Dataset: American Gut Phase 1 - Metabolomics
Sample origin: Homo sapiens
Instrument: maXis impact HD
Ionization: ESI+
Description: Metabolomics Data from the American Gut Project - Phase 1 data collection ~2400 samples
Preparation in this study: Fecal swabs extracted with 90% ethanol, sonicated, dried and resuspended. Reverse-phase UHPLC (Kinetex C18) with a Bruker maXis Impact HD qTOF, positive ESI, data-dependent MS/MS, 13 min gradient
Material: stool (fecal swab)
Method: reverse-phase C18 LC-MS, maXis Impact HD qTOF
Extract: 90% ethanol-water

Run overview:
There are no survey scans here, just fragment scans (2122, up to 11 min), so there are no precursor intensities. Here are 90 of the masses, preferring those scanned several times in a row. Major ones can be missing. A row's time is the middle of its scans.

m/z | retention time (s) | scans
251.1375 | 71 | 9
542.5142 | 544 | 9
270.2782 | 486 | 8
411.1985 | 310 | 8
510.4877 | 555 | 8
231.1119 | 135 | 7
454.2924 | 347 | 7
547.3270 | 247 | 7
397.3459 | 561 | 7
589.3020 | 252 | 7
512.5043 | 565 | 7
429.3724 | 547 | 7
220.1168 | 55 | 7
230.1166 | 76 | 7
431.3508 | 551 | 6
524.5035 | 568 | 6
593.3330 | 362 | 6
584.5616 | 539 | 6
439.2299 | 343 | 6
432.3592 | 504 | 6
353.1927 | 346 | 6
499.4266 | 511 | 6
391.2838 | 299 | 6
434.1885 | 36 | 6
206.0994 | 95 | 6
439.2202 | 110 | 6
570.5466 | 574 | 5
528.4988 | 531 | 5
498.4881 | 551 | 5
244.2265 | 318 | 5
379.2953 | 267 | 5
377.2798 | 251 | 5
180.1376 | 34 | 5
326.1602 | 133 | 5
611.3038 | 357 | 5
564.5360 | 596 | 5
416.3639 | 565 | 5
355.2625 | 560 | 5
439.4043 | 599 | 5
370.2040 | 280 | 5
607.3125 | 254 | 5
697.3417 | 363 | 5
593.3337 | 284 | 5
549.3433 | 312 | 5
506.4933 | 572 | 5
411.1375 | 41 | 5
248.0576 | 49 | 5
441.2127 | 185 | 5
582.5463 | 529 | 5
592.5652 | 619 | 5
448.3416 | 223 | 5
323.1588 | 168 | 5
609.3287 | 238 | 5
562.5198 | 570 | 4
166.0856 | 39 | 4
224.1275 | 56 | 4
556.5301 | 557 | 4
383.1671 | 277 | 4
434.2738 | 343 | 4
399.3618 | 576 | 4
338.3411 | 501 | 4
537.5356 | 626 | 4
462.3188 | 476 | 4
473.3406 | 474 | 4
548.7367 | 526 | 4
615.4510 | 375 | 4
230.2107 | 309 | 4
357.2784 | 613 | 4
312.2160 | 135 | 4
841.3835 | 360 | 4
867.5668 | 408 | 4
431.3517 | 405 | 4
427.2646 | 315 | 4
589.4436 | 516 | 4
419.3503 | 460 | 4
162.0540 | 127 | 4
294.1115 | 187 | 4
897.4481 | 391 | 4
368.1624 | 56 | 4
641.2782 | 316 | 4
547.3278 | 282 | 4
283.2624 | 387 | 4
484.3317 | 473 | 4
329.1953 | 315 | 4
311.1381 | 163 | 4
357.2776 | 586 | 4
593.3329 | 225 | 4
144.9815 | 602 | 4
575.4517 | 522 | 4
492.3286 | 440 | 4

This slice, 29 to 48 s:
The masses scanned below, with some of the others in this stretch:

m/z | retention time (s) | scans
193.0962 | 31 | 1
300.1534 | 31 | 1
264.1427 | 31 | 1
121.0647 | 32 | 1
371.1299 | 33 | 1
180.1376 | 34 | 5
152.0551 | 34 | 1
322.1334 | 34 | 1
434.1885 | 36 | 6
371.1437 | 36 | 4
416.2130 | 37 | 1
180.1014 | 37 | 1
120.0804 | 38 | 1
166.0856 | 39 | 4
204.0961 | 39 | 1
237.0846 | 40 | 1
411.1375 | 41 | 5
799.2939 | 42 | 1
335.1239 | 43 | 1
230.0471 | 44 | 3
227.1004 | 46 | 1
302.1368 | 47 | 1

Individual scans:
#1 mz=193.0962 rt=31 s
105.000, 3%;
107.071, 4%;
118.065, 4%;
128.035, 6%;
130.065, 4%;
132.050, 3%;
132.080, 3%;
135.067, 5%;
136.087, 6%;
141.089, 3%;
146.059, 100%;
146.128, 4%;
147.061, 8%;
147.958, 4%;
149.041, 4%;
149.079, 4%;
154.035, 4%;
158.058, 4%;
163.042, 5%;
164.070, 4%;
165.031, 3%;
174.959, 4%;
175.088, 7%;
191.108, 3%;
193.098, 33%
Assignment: Likely formula C10H12N2O2 ([M+H]+, ion C10H13N2O2+).
Candidates for C10H12N2O2 [M+H]+, with the chance of each: n'-hydroxymethylnorcotinine, O=C1CCC(c2cccnc2)N1CO, p=0.08; 3-(2-aminoethyl)-3-hydroxy-1H-indol-2-one, NCCC1(O)C(=O)Nc2ccccc21, p=0.05; Oc1ccc2c(c1)C1(O)CCNC1N2 (in silico), p=0.04; not listed, p=0.83
Annotated peaks: 193.098 = C10H13N2O2+ precursor; 146.059 = C9H8NO+ (CH5NO lost)

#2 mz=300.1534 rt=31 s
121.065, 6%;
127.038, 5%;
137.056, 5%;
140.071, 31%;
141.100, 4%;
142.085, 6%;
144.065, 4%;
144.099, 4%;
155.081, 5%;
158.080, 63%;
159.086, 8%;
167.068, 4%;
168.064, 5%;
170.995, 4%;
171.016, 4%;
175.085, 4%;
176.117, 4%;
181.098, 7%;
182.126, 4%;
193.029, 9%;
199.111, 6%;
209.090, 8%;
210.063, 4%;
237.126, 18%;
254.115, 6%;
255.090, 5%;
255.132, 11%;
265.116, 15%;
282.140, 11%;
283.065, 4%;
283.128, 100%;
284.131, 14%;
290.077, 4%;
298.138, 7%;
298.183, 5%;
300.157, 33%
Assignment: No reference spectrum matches. Candidate ion formulas, none certain: C13H22N3O5+ 0.71; C11H23N3NaO5+ 0.14. The first would be C13H21N3O5 as [M+H]+. Assuming C13H22N3O5+: fragment formulas: 283.128 C13H19N2O5+, 265.116 C13H17N2O4+, 255.132 C12H19N2O4+, 209.090 C10H13N2O3+, 176.117 C10H14N3+, 168.064 C8H10NO3+, 158.080 C7H12NO3+, 155.081 C7H11N2O2+, 144.065 C6H10NO3+, 142.085 C7H12NO2+, 140.071 C7H10NO2+, 137.056 C3H9N2O4+, 127.038 C6H7O3+, 121.065 C8H9O+. Mass differences fit NH3 to 283.128, H2O + NH3 to 265.116, CH3NO to 255.132.

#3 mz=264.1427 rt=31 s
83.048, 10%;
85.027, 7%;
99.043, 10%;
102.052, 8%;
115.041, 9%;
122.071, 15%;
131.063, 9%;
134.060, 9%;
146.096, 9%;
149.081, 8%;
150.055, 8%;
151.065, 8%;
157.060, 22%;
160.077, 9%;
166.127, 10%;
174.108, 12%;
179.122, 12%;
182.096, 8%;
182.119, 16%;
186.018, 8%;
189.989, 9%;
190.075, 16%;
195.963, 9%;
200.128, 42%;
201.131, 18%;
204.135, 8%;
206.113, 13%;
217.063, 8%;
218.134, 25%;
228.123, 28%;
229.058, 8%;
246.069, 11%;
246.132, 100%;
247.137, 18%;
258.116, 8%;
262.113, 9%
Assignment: Best ion formula, uncertain: C11H22NO6+.
Annotated peaks: 246.132 = C11H20NO5+ (H2O lost); 228.123 = C11H18NO4+ (2 H2O lost); 200.128 = C10H18NO3+ (CH2O2 + H2O lost); 150.055 = C8H8NO2+; 149.081 = C6H13O4+; 146.096 = C10H12N+; 134.060 = C8H8NO+; 99.043 = C5H7O2+; 83.048 = C5H7O+

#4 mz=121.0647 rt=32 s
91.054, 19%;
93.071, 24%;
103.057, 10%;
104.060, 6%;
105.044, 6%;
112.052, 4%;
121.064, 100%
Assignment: Best ion formula, uncertain: C8H9O+. A better scan would help confirm this.

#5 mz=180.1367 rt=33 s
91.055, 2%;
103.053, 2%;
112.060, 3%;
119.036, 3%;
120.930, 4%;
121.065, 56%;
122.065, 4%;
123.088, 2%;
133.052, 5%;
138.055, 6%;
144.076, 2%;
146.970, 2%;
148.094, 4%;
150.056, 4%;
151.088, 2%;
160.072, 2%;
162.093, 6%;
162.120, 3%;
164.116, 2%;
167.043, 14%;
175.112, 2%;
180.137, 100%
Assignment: The ion is C11H18NO+. A better scan would help confirm this.
Annotated peaks: 180.137 = C11H18NO+ precursor; 121.065 = C8H9O+ (C3H9N lost); 103.053 = C8H7+

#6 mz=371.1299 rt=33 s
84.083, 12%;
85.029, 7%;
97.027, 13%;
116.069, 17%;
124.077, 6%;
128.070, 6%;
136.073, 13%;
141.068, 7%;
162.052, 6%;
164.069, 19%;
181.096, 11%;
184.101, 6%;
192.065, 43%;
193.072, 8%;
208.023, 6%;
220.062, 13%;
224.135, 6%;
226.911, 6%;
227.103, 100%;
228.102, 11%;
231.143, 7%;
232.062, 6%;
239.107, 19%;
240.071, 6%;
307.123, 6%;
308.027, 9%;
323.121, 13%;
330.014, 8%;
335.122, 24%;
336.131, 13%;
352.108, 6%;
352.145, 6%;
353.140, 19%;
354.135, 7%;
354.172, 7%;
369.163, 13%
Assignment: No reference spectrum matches. No formula scored well. Low-mass fragments fit 116.069 C5H10NO2+, 85.029 C4H5O2+.

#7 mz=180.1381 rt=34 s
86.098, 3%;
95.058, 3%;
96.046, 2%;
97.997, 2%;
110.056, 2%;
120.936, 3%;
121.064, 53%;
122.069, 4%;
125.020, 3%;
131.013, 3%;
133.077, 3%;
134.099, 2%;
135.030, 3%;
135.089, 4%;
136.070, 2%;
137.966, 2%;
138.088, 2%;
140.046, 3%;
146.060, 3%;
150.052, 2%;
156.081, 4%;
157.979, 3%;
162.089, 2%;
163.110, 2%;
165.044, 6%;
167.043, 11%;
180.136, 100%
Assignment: The ion is C11H18NO+.
Annotated peaks: 180.136 = C11H18NO+ precursor; 121.064 = C8H9O+ (C3H9N lost)

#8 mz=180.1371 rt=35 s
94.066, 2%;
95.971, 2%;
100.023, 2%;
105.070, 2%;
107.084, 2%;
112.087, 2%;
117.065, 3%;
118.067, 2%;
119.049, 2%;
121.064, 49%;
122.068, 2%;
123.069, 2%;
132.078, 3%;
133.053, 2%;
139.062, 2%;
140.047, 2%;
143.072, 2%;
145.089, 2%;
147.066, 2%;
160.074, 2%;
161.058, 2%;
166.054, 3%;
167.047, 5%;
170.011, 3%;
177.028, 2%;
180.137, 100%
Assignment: Best ion formula, uncertain: C11H18NO+.
Annotated peaks: 180.137 = C11H18NO+ precursor; 121.064 = C8H9O+ (C3H9N lost)

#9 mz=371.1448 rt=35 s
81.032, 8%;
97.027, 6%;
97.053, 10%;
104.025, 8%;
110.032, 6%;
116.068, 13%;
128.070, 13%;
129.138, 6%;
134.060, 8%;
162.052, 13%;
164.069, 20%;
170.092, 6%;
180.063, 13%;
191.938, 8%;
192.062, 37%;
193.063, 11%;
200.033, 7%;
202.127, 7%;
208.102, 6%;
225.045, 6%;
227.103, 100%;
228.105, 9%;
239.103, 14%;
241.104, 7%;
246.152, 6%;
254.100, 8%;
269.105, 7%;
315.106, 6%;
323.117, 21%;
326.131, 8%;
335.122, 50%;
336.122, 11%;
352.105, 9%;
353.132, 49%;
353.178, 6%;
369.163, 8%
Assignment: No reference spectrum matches. No formula scored well. Mass differences fit H2O to 353.132, 2 H2O to 335.122, C5H8O4 to 239.103. Low-mass fragments fit 129.138 C7H17N2+.

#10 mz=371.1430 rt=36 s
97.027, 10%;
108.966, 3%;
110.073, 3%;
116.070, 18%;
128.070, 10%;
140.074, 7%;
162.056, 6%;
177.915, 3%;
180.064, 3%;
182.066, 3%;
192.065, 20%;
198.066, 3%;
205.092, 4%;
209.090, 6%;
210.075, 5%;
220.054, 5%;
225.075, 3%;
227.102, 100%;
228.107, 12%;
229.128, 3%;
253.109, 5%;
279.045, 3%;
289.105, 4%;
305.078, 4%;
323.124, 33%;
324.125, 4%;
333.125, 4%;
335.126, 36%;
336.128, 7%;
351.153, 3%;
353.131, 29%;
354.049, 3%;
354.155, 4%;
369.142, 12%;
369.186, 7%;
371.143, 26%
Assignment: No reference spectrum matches. No formula scored well. Mass differences fit H2O to 353.131. Low-mass fragments fit 116.070 C5H10NO2+.

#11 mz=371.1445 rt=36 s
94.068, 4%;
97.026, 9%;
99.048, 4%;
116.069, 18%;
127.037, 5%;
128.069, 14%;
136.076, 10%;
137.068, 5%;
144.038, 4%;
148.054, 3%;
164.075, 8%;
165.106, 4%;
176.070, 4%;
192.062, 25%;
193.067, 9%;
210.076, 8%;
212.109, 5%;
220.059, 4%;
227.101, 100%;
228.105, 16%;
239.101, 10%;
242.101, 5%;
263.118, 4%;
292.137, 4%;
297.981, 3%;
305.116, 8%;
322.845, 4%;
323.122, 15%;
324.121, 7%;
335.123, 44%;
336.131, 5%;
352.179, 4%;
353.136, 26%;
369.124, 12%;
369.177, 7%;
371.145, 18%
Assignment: Best ion formula, uncertain: C16H23N2O8+.
Annotated peaks: 371.145 = C16H23N2O8+ precursor; 335.123 = C16H19N2O6+ (2 H2O lost); 323.122 = C15H19N2O6+ (CH4O2 lost); 242.101 = C11H16NO5+; 239.101 = C11H15N2O4+; 227.101 = C10H15N2O4+; 210.076 = C10H12NO4+; 136.076 = C8H10NO+

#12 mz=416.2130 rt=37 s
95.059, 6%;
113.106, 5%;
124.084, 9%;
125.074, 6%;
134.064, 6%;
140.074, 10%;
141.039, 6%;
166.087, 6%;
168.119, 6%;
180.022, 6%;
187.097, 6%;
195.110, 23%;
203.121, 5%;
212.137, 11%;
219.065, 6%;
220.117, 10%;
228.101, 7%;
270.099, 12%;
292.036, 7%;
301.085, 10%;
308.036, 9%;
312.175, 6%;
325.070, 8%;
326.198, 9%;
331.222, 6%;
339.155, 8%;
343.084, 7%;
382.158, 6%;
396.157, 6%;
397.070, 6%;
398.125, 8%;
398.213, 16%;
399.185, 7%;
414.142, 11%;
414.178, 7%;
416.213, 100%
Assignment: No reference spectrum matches. No formula scored well. Mass differences fit NH3 to 399.185. Low-mass fragments fit 113.106 C6H13N2+.

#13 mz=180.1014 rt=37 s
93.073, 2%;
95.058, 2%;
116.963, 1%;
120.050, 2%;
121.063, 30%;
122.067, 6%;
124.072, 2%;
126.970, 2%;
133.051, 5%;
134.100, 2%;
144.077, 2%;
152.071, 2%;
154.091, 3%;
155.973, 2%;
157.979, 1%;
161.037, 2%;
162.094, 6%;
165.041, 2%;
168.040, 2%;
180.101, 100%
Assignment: Likely formula C10H13NO2 ([M+H]+, ion C10H14NO2+).

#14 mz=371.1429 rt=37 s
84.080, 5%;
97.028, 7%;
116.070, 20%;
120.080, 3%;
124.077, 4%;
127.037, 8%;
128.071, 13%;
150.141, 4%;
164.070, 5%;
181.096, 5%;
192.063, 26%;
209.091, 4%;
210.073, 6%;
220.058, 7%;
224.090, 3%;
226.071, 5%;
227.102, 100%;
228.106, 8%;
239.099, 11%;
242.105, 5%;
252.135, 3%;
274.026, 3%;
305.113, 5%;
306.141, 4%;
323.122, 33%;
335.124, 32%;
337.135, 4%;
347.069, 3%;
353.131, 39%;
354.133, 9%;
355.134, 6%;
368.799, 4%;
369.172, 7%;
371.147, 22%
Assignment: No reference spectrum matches. Candidate ion formulas, none certain: C16H23N2O8+ 0.49. Mass differences fit H2O to 353.131, C5H8O4 to 239.099. Low-mass fragments fit 116.070 C5H10NO2+.

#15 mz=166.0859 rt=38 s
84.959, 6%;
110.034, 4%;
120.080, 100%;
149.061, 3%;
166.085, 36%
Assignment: [M+H]+ of C9H11NO2; best candidate, uncertain: Phenylalanine, NC(Cc1ccccc1)C(=O)O. A better scan would help confirm this.
Candidates for C9H11NO2 [M+H]+, with the chance of each: Phenylalanine, NC(Cc1ccccc1)C(=O)O, p=0.68; not listed, p=0.32
Annotated peaks: 166.085 = C9H12NO2+ precursor; 120.080 = C8H10N+ (CH2O2 lost)

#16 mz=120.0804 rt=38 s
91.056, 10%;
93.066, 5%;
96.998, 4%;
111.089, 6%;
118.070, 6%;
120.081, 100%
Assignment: Best ion formula, uncertain: C8H10N+. A better scan would help confirm this.

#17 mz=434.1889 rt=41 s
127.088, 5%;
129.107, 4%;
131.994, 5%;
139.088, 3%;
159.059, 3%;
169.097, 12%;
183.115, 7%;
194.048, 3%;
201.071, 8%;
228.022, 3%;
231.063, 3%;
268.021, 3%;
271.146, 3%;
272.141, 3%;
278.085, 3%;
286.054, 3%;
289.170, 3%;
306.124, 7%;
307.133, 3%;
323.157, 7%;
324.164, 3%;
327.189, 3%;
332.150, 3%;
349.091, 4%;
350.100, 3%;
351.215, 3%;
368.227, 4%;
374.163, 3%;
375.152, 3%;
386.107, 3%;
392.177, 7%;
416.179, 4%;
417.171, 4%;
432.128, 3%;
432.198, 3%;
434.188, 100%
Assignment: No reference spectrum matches. No formula scored well. Mass differences fit H2O to 416.179, C2H2O to 392.177.

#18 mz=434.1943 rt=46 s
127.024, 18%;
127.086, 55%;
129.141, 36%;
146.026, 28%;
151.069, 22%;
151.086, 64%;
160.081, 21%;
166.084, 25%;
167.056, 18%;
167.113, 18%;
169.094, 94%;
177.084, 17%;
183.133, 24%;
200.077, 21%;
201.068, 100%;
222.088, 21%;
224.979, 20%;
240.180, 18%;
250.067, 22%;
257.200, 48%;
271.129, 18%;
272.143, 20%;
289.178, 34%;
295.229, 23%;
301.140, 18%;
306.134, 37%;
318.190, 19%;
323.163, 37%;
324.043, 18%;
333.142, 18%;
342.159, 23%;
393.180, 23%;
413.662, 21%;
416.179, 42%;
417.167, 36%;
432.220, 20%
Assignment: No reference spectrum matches. No formula scored well. Mass differences fit NH3 to 417.167, C6H10O5 to 272.143.

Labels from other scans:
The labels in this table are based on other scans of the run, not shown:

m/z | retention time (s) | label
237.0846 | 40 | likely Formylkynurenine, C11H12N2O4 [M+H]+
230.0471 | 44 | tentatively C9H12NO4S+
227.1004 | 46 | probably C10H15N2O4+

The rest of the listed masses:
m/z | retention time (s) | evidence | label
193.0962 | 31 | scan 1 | probably C10H12N2O2 [M+H]+
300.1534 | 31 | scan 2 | not assigned
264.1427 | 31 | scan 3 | tentatively C11H22NO6+
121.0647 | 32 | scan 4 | tentatively C8H9O+
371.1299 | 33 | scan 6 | not assigned
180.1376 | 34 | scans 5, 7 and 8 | probably C11H18NO+
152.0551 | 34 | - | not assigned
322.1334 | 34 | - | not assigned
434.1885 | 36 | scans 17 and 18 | not assigned
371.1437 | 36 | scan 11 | tentatively C16H23N2O8+
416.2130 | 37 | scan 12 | not assigned
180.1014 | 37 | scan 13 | probably C10H13NO2 [M+H]+
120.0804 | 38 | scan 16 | tentatively C8H10N+
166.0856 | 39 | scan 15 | tentatively Phenylalanine, C9H11NO2 [M+H]+
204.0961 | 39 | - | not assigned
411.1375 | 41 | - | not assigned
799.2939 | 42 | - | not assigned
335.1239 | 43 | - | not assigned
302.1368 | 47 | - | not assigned